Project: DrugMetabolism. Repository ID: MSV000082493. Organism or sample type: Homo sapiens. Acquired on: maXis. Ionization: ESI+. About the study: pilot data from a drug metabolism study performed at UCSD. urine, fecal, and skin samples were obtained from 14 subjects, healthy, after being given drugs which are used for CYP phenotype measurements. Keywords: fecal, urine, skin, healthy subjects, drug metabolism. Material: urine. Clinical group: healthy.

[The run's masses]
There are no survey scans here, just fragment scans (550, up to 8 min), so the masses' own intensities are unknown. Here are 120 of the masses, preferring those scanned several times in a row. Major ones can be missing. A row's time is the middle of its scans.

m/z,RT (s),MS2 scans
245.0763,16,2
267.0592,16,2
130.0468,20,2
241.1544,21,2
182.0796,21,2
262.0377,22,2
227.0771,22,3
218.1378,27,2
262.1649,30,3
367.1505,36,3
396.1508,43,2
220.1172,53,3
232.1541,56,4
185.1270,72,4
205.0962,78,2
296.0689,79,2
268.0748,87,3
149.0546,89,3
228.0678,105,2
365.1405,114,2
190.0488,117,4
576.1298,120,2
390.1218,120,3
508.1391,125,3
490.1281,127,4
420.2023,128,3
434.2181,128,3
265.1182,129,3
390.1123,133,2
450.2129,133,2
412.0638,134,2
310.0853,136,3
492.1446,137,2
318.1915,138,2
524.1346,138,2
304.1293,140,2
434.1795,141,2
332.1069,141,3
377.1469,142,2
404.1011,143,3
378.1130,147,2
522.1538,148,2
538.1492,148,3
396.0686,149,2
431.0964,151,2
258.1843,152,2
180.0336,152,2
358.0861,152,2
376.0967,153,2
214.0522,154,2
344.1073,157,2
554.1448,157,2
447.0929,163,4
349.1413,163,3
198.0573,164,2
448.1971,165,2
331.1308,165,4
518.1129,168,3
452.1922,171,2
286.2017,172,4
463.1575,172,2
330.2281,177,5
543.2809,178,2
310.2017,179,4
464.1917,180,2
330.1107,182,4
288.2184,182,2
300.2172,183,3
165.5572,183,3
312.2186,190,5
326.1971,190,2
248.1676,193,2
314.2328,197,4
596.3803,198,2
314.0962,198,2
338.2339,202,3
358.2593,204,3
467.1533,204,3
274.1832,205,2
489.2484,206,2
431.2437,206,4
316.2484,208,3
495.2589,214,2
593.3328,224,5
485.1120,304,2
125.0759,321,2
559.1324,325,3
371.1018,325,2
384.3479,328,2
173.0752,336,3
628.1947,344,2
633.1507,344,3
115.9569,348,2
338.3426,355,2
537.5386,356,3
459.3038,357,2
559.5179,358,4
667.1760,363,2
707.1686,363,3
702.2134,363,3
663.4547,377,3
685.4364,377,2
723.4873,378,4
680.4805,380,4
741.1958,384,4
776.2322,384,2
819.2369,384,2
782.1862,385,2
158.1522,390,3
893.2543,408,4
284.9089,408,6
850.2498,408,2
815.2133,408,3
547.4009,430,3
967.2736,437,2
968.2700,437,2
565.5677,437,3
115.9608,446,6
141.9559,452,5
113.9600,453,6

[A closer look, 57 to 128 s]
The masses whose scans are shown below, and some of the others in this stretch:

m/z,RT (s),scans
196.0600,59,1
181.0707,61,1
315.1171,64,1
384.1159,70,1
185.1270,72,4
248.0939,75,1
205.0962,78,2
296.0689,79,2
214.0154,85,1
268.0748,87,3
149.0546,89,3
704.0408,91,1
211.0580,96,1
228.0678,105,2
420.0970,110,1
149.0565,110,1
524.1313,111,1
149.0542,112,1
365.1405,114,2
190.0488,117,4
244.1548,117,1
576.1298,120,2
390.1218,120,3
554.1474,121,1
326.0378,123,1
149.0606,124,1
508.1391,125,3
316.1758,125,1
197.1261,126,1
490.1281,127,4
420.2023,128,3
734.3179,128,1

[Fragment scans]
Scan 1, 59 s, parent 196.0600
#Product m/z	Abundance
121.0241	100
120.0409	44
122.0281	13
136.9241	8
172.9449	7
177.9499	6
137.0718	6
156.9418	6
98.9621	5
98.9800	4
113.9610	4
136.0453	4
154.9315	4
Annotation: Composition C9H10NO4+; not identified further. A better scan would help confirm this. Much of the strong signal is not assigned to this ion.

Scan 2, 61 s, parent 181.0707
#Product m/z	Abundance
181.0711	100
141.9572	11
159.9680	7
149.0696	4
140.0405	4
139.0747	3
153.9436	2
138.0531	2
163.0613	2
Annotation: Composition C7H9N4O2+; not identified further. A better scan would help confirm this.

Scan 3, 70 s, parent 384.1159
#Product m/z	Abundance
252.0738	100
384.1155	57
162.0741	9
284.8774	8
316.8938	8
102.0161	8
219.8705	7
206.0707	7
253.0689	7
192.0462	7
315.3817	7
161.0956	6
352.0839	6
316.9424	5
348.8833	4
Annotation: Mass differences fit C5H8O4 to 252.0738. Tentatively S-N6-succinyladenosine, O=C(O)CC(Nc1ncnc2c1ncn2C1OC(CO)C(O)C1O)C(=O)O (C14H17N5O8, [M+H]+). Confidence 0.70.
Candidates for C14H17N5O8 [M+H]+, with the chance of each: 0.70 S-N6-succinyladenosine, O=C(O)CC(Nc1ncnc2c1ncn2C1OC(CO)C(O)C1O)C(=O)O; 0.30 something else

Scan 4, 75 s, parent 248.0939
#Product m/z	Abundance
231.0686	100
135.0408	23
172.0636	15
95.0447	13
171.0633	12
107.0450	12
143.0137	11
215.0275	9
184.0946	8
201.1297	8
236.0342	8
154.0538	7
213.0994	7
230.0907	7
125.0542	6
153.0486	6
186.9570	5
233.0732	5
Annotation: Best ion formula, uncertain: C10H18NO4S+. A better scan would help confirm this. Confidence 0.84.

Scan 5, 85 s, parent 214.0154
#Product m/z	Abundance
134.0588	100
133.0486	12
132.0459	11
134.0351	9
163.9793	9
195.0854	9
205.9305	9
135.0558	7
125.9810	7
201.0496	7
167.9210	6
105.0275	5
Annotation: C8H8NO4S+; most likely C8H7NO4S as [M+H]+. No structure assigned. Confidence 0.94. Class: Organic sulfuric acids and derivatives.

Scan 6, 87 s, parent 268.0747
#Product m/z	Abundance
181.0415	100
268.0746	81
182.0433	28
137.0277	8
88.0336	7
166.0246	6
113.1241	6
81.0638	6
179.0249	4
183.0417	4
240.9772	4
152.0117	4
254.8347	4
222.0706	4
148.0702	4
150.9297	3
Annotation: Tentatively COc1ccc2nc(SCC(N)C(=O)O)[nH]c2c1 (C11H13N3O3S, [M+H]+). Confidence 0.69.
Candidates for C11H13N3O3S [M+H]+, with the chance of each: 0.69 COc1ccc2nc(SCC(N)C(=O)O)[nH]c2c1; 0.31 something else

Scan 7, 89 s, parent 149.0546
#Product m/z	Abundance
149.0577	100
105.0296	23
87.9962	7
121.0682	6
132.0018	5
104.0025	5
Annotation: Ranked ion formulas (unconfirmed): C4H9N2O4+, score 0.09.

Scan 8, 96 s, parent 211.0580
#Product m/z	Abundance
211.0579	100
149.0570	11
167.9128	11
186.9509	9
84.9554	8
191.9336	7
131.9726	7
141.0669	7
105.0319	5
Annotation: Composition C8H12NaO5+; not identified further. Another ion of the same compound would help confirm this.

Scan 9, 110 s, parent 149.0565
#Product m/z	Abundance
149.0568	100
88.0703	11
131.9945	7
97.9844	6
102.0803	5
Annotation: Best ion formula, uncertain: C7H10NaO2+. A better scan would help confirm this.

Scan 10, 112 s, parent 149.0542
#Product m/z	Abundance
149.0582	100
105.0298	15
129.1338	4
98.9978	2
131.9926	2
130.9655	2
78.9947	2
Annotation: Ranked ion formulas (unconfirmed): C4H9N2O4+, score 0.11.

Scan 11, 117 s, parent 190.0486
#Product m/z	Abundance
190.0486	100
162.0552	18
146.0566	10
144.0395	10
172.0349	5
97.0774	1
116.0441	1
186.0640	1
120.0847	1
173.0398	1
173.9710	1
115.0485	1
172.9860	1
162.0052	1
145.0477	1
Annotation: Composition C10H8NO3+; not identified further. A better scan would help confirm this.

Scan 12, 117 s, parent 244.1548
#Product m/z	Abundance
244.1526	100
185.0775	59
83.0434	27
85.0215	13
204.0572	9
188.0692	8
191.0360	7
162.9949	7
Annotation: Composition C12H22NO4+; not identified further. A better scan would help confirm this.

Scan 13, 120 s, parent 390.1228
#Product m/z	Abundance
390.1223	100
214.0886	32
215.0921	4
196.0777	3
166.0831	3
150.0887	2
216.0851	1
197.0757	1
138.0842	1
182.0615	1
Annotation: Mass differences fit C6H8O6 to 214.0886. Best ion formula, uncertain: C16H24NO8S+. A better scan would help confirm this. Confidence 0.82.
Candidates for C16H24NO8S [M]+, with the chance of each: 0.11 COc1cc(C=CC(=O)OCC[N+](C)(C)C)cc(OC)c1OS(=O)(=O)O (in silico); 0.89 something else

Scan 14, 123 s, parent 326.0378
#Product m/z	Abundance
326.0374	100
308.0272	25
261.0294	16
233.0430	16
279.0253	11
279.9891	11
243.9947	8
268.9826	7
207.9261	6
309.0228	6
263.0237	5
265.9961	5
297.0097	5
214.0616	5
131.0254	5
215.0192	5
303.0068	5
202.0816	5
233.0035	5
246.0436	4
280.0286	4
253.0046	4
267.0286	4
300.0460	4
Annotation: Mass differences fit H2O to 308.0272. Tentatively Urothion, CSc1c(C(O)CO)sc2nc3nc(N)[nH]c(=O)c3nc12 (C11H11N5O3S2, [M+H]+). A better scan would help confirm this. Confidence 0.65.
Candidates for C11H11N5O3S2 [M+H]+, with the chance of each: 0.65 Urothion, CSc1c(C(O)CO)sc2nc3nc(N)[nH]c(=O)c3nc12; 0.35 something else

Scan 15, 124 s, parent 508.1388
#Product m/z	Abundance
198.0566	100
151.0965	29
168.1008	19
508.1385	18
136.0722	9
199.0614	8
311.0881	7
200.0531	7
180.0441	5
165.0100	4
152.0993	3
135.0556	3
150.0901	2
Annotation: Best ion formula, uncertain: C22H26N3O9S+. Confidence 0.54.
Candidates for C22H25N3O9S [M+H]+, with the chance of each: 0.14 COc1c(C)cnc(CS(=O)c2nc3ccc(OC4OC(C(=O)O)C(O)C(O)C4O)cc3[nH]2)c1C (in silico); 0.86 something else

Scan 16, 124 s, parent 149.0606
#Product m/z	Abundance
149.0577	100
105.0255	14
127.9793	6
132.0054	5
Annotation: Best ion formula, uncertain: C9H9O2+. May be an in-source fragment.

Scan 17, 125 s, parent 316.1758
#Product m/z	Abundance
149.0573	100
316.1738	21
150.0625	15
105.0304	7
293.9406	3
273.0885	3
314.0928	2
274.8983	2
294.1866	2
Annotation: Best ion formula, uncertain: C15H26NO6+. Much of the strong signal is not assigned to this ion.

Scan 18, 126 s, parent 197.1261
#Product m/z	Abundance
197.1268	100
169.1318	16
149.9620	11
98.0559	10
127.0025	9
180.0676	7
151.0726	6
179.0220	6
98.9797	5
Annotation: Mass differences fit CO to 169.1318. Best ion formula, uncertain: C10H17N2O2+. May be an in-source fragment.

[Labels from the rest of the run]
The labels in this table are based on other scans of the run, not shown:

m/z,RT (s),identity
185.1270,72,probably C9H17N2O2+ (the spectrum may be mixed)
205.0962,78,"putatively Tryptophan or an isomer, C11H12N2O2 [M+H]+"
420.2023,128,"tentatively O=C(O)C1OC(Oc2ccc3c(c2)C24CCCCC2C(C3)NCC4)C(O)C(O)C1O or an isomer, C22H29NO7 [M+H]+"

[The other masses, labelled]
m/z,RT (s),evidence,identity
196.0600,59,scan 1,probably C9H10NO4+ (the spectrum may be mixed)
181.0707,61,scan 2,probably C7H9N4O2+
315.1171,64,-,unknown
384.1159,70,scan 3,"tentatively S-N6-succinyladenosine, C14H17N5O8 [M+H]+"
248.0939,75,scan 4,tentatively C10H18NO4S+
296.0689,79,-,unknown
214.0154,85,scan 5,probably C8H7NO4S [M+H]+
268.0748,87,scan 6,"tentatively COc1ccc2nc(SCC(N)C(=O)O)[nH]c2c1, C11H13N3O3S [M+H]+"
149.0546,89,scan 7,unknown
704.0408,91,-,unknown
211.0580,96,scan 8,probably C8H12NaO5+
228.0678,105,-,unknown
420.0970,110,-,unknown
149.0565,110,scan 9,tentatively C7H10NaO2+
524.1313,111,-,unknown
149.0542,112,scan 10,unknown
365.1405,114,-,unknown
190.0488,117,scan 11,probably C10H8NO3+
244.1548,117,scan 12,probably C12H22NO4+
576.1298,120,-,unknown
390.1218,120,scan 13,tentatively C16H24NO8S+
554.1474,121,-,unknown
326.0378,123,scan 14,"tentatively Urothion, C11H11N5O3S2 [M+H]+"
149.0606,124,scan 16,tentatively C9H9O2+
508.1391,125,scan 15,tentatively C22H26N3O9S+
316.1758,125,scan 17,tentatively C15H26NO6+ (the spectrum may be mixed)
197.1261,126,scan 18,tentatively C10H17N2O2+
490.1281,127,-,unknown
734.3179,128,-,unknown